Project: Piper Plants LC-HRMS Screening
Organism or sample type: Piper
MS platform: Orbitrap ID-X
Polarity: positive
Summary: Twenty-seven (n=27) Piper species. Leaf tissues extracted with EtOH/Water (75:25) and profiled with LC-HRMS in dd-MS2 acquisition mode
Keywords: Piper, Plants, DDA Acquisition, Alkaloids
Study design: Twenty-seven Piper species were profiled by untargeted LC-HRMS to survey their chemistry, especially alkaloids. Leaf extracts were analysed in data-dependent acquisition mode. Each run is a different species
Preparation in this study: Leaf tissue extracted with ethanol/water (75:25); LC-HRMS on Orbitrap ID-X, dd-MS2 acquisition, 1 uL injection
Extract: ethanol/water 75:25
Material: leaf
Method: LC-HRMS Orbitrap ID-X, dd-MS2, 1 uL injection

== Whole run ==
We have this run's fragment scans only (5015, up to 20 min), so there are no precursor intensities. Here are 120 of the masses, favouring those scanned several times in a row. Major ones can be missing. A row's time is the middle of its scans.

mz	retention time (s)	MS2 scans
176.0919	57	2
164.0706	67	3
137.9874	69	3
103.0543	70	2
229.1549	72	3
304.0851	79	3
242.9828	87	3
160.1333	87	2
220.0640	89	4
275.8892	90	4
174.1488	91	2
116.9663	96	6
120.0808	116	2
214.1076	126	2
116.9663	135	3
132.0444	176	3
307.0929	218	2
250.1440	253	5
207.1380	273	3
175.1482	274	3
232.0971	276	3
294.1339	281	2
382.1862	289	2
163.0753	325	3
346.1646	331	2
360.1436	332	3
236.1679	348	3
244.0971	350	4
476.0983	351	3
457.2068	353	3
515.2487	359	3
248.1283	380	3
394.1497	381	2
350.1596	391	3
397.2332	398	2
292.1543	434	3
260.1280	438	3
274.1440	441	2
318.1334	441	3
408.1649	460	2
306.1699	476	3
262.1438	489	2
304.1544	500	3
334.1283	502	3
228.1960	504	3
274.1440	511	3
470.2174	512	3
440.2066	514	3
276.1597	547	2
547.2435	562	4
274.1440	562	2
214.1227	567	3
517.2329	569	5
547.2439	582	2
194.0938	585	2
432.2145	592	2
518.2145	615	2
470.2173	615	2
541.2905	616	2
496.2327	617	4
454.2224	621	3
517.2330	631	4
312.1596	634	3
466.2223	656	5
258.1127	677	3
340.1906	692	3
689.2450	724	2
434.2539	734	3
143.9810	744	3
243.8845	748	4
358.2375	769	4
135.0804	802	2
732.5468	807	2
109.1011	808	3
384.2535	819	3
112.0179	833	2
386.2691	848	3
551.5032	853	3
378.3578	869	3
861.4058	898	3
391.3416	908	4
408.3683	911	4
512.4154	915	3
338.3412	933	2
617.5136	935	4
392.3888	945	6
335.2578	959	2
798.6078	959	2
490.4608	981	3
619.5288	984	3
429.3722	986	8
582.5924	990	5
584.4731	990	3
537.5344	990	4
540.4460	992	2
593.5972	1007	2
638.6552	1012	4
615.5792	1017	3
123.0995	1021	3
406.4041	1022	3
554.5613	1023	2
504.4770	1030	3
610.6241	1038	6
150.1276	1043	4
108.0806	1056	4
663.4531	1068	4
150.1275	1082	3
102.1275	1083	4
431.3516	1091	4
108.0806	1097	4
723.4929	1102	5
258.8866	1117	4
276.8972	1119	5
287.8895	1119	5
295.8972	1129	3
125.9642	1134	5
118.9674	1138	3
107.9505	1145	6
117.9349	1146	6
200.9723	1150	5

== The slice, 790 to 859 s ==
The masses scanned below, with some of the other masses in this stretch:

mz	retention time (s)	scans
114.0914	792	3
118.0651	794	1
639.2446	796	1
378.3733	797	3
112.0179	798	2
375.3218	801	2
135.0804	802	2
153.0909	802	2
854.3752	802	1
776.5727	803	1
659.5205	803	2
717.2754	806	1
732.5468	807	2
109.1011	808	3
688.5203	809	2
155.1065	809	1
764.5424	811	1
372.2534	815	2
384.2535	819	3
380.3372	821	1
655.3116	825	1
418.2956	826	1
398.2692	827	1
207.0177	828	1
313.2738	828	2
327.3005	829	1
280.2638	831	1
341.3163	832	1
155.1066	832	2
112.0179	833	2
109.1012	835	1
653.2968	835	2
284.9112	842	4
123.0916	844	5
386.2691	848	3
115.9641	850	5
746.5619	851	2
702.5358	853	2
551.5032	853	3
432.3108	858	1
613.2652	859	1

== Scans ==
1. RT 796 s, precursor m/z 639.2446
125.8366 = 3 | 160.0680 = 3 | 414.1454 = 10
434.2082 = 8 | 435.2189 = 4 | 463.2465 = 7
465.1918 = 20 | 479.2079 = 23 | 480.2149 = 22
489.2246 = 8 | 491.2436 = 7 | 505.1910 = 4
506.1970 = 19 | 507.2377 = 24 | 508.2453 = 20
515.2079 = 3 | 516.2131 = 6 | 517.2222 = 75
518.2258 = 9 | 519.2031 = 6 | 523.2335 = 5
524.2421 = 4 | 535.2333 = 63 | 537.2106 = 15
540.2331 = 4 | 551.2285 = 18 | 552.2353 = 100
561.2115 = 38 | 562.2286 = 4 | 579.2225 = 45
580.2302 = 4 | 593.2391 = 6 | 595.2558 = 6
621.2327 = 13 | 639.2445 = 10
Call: C35H35N4O8+; most likely C35H34N4O8 as [M+H]+. No structure assigned. Likely class: Tetrapyrroles and derivatives.
Peaks: 639.2445: precursor; 621.2327: C35H33N4O7+ (H2O lost); 595.2558: C34H35N4O6+ (CO2 lost); 593.2391: C34H33N4O6+ (CH2O2 lost); 579.2225: C33H31N4O6+ (C2H4O2 lost); 561.2115: C33H29N4O5+ (C2H6O3 lost); 551.2285: C32H31N4O5+ (C3H4O3 lost); 537.2106: C31H29N4O5+; 524.2421: C33H34NO5+; 516.2131: C29H30N3O6+; 508.2453: C31H32N4O3+•; 506.1970: C32H28NO5+; 479.2079: C29H27N4O3+; 465.1918: C28H25N4O3+

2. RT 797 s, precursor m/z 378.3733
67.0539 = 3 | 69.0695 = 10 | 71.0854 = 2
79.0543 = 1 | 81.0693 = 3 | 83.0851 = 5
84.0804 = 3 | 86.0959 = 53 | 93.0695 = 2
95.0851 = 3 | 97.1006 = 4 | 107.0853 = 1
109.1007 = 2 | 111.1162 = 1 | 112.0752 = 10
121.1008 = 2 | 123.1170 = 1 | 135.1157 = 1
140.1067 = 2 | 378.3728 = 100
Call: C25H48NO+; most likely C25H47NO as [M+H]+. No structure assigned.
Peaks: 378.3728: precursor; 112.0752: C6H10NO+; 97.1006: C7H13+; 95.0851: C7H11+; 86.0959: C5H12N+; 84.0804: C5H10N+; 83.0851: C6H11+; 81.0693: C6H9+; 69.0695: C5H9+; 67.0539: C5H7+

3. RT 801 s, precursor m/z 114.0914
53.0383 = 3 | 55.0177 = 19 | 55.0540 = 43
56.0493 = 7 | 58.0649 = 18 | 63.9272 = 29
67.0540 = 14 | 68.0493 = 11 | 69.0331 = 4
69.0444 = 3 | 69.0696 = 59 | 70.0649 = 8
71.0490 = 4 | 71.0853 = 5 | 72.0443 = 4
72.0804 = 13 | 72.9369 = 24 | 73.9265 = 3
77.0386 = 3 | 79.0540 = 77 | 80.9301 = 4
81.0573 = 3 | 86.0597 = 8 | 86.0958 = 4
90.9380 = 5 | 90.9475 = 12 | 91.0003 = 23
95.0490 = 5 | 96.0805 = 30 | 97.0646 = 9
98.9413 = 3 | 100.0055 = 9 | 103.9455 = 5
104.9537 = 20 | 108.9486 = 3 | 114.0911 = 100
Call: Ion formula C6H12NO+; adduct and structure open.
Peaks: 114.0911: precursor; 97.0646: C6H9O+ (NH3 lost); 96.0805: C6H10N+ (H2O lost); 86.0958: C5H12N+ (CO lost); 86.0597: C4H8NO+ (C2H4 lost); 79.0540: C6H7+ (H2O + NH3 lost); 72.0804: C4H10N+ (C2H2O lost); 72.0443: C3H6NO+ (C3H6 lost); 71.0853: C5H11+ (HNCO lost); 71.0490: C4H7O+ (C2H5N lost); 70.0649: C4H8N+ (C2H4O lost); 69.0696: C5H9+ (CH3NO lost); 69.0331: C4H5O+ (C2H7N lost); 68.0493: C4H6N+ (C2H6O lost); 67.0540: C5H7+ (CH5NO lost); 58.0649: C3H8N+ (C3H4O lost); 56.0493: C3H6N+ (C3H6O lost); 55.0540: C4H7+ (C2H5NO lost); 55.0177: C3H3O+ (C3H9N lost); 53.0383: C4H5+ (C2H7NO lost)

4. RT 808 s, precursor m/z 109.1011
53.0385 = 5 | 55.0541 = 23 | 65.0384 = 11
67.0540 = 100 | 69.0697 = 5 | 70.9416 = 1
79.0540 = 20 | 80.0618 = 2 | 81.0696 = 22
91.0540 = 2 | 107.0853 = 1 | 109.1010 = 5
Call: Ion formula C8H13+; adduct and structure open.
Peaks: 109.1010: precursor; 81.0696: C6H9+ (C2H4 lost); 79.0540: C6H7+ (C2H6 lost); 69.0697: C5H9+ (C3H4 lost); 67.0540: C5H7+ (C3H6 lost); 65.0384: C5H5+ (C3H8 lost); 55.0541: C4H7+ (C4H6 lost); 53.0385: C4H5+ (C4H8 lost)

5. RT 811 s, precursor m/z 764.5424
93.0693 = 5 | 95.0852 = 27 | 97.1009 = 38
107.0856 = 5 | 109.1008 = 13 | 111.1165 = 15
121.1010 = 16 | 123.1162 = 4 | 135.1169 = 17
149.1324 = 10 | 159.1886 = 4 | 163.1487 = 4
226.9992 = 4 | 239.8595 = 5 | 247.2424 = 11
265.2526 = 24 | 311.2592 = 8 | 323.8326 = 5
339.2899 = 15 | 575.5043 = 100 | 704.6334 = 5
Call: Lipid: PG 34:2 (C40H75O10P, [M+NH4]+).
Peaks: 575.5043: C37H67O4+; 339.2899: C21H39O3+; 265.2526: C18H33O+; 247.2424: C18H31+; 163.1487: C12H19+; 149.1324: C11H17+; 135.1169: C10H15+; 121.1010: C9H13+; 111.1165: C8H15+; 109.1008: C8H13+; 107.0856: C8H11+; 97.1009: C7H13+; 95.0852: C7H11+; 93.0693: C7H9+

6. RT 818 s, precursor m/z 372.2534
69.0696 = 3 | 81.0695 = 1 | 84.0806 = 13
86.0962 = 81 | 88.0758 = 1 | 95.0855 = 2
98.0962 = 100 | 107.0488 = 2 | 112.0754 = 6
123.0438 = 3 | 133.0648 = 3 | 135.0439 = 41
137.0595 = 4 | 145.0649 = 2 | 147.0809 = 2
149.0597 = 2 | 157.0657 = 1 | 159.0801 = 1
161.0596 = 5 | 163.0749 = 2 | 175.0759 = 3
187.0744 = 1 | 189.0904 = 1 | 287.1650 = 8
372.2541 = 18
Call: C23H34NO3+; most likely C23H33NO3 as [M+H]+. No structure assigned.
Possible structures for C23H33NO3 [M+H]+ (probability): 16% 11-(1,3-benzodioxol-5-yl)-1-piperidin-1-ylundec-10-en-1-one, O=C(CCCCCCCCC=Cc1ccc2c(c1)OCO2)N1CCCCC1 (in silico); 84% not listed
Peaks: 372.2541: precursor; 161.0596: C10H9O2+; 135.0439: C8H7O2+; 112.0754: C6H10NO+; 98.0962: C6H12N+; 86.0962: C5H12N+; 84.0806: C5H10N+

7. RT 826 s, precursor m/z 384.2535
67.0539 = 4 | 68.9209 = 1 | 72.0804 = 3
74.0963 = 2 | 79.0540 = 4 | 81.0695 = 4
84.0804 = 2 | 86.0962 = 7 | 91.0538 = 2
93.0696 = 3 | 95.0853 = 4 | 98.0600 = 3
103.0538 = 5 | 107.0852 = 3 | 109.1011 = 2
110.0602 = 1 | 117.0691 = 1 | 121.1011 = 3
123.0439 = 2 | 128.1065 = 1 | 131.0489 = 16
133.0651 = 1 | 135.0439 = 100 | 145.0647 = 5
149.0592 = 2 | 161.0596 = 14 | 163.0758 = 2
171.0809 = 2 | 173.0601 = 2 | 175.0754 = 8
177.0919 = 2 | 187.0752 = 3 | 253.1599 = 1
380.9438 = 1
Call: Level 3: C24H33NO3 | [M+H]+ | guineensine or isomer | CC(C)CNC(=O)C=CC=CCCCCCCC=Cc1ccc2c(c1)OCO2 The spectrum does not place double bonds or branches.
Peaks: 187.0752: C12H11O2+; 175.0754: C11H11O2+; 173.0601: C11H9O2+; 163.0758: C10H11O2+; 161.0596: C10H9O2+; 149.0592: C9H9O2+; 145.0647: C10H9O+; 135.0439: C8H7O2+; 133.0651: C9H9O+; 131.0489: C9H7O+; 128.1065: C7H14NO+; 123.0439: C7H7O2+; 117.0691: C9H9+; 109.1011: C8H13+; 103.0538: C8H7+; 95.0853: C7H11+; 93.0696: C7H9+; 91.0538: C7H7+; 86.0962: C5H12N+; 81.0695: C6H9+; 79.0540: C6H7+; 74.0963: C4H12N+; 67.0539: C5H7+

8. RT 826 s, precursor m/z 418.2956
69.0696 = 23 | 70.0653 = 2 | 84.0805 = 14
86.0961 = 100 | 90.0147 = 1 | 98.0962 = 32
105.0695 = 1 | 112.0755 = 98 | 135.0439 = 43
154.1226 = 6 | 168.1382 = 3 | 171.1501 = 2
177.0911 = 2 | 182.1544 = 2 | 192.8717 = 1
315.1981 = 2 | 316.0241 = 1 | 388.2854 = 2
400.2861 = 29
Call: Ion formula C25H40NO4+; adduct and structure open.
Peaks: 154.1226: C9H16NO+; 135.0439: C8H7O2+; 112.0755: C6H10NO+; 98.0962: C6H12N+; 86.0961: C5H12N+; 84.0805: C5H10N+; 69.0696: C5H9+

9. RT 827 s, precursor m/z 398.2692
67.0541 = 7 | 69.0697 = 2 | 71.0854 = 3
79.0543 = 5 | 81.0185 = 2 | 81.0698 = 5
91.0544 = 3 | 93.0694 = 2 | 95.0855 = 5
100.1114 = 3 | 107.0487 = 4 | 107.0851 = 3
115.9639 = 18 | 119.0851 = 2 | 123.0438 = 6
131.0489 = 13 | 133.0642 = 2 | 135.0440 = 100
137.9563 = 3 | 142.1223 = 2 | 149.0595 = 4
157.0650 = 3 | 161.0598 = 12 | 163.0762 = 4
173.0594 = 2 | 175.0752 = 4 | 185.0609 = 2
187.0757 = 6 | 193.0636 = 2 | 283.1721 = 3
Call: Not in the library, but it fragments like guineensine (CC(C)CNC(=O)C=CC=CCCCCCCC=Cc1ccc2c(c1)OCO2) offset by +14.0157 = +CH2. That gives C25H35NO3 ([M+H]+). Likely change: one more CH2 (methylated form or homolog). The scaffold is a hypothesis.
Peaks: 187.0757: C12H11O2+; 175.0752: C11H11O2+; 173.0594: C11H9O2+; 161.0598: C10H9O2+; 149.0595: C9H9O2+; 142.1223: C8H16NO+; 135.0440: C8H7O2+; 131.0489: C9H7O+; 123.0438: C7H7O2+; 107.0487: C7H7O+; 100.1114: C6H14N+; 95.0855: C7H11+; 91.0544: C7H7+; 81.0698: C6H9+; 71.0854: C5H11+; 67.0541: C5H7+

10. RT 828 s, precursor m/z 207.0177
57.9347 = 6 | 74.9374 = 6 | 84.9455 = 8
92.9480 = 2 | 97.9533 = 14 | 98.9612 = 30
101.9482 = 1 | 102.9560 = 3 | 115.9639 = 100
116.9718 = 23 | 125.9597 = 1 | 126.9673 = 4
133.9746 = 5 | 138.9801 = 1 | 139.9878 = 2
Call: Reads as inorganic or metal-containing ion.

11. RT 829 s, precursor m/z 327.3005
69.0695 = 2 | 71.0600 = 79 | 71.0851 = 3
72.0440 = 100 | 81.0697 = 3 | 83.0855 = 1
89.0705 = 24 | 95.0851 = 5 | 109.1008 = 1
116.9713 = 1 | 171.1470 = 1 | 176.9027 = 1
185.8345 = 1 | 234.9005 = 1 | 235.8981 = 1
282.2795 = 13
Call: C19H39N2O2+; most likely C19H38N2O2 as [M+H]+. No structure assigned.
Possible structures for C19H38N2O2 [M+H]+ (probability): 7% CCCCCCCCCCCCCCCC(=O)NCCNC=O (in silico); 4% N-(3-amino-3-oxopropyl)hexadecanamide, CCCCCCCCCCCCCCCC(=O)NCCC(N)=O; 89% not listed
Peaks: 282.2795: C18H36NO+ (CH3NO lost); 95.0851: C7H11+; 89.0705: C3H9N2O+; 72.0440: C3H6NO+; 71.0600: C3H7N2+

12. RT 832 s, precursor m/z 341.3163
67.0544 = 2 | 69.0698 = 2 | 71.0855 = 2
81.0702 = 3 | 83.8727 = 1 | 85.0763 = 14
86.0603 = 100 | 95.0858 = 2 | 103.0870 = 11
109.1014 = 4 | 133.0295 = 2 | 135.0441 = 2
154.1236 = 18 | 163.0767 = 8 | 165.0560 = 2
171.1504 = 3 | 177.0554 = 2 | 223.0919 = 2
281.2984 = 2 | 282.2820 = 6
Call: C20H41N2O2+; most likely C20H40N2O2 as [M+H]+. No structure assigned.
Possible structures for C20H40N2O2 [M+H]+ (probability): 9% CCCCCCCCCCCCCCCC(=O)NCCNC(C)=O (in silico); 4% CCCCCCCCCCCCCCCC(=O)NCCCC(N)=O (in silico); 87% not listed
Peaks: 103.0870: C4H11N2O+; 86.0603: C4H8NO+; 85.0763: C4H9N2+

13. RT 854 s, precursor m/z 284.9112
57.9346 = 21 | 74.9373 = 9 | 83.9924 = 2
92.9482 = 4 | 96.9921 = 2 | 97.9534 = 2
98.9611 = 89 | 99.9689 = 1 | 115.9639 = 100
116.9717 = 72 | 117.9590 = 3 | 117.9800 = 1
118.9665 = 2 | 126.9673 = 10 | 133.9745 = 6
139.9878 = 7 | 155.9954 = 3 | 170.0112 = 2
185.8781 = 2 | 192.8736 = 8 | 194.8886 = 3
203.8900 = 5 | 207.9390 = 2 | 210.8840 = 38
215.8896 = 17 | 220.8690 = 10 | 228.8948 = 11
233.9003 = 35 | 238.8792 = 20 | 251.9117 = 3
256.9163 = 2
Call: Reads as inorganic or metal-containing ion.

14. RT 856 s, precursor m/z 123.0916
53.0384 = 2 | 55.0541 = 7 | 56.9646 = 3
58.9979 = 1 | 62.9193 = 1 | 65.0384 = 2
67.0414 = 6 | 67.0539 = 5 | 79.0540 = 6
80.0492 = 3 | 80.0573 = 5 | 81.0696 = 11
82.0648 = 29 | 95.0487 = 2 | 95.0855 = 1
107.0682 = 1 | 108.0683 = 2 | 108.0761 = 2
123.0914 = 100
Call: Formula candidates: C7H11N2+ 0.89. Top candidate: [M+H]+ of C7H10N2. Under C7H11N2+: assigned ions: 82.0648 C5H8N+, 81.0696 C6H9+, 80.0492 C5H6N+, 79.0540 C6H7+, 67.0539 C5H7+, 65.0384 C5H5+, 55.0541 C4H7+, 53.0384 C4H5+. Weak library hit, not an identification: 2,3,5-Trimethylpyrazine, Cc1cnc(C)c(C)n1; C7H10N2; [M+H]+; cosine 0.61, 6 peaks.

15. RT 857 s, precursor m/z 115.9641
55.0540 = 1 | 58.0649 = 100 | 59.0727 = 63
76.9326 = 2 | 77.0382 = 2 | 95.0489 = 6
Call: Not annotated.

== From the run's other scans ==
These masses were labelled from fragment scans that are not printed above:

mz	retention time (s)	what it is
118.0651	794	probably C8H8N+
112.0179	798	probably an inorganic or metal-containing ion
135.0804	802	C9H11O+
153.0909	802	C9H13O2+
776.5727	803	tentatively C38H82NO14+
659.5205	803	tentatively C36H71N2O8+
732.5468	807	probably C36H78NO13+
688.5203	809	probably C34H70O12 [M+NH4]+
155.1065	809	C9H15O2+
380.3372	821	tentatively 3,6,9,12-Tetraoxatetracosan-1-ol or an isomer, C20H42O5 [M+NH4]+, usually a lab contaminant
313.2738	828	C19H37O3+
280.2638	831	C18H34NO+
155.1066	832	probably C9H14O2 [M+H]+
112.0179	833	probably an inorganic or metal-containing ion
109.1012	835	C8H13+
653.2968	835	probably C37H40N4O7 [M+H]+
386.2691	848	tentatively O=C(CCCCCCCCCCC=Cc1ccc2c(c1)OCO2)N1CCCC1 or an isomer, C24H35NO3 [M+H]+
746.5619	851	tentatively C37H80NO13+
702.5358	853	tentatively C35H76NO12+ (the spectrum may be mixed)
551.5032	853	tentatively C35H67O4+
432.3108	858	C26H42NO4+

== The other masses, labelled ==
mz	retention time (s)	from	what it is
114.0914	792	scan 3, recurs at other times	C6H12NO+ (perhaps background, or a peak's tail)
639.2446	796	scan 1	probably C35H34N4O8 [M+H]+
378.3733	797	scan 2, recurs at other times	probably C25H47NO [M+H]+ (perhaps background, or a peak's tail)
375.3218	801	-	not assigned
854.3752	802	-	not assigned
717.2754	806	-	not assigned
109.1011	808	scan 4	C8H13+
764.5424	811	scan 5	PG 34:2 or its isomer BMP, C40H75O10P [M+NH4]+
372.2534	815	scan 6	probably C23H33NO3 [M+H]+
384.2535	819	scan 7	tentatively guineensine or an isomer, C24H33NO3 [M+H]+
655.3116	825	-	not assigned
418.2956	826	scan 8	C25H40NO4+
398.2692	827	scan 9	probably C25H35NO3 [M+H]+
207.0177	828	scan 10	probably an inorganic or metal-containing ion
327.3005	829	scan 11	probably C19H38N2O2 [M+H]+
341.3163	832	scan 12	probably C20H40N2O2 [M+H]+
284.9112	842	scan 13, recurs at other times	probably an inorganic or metal-containing ion (perhaps background, or a peak's tail)
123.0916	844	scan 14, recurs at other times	not assigned (perhaps background, or a peak's tail)
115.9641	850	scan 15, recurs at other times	not assigned (perhaps background, or a peak's tail)
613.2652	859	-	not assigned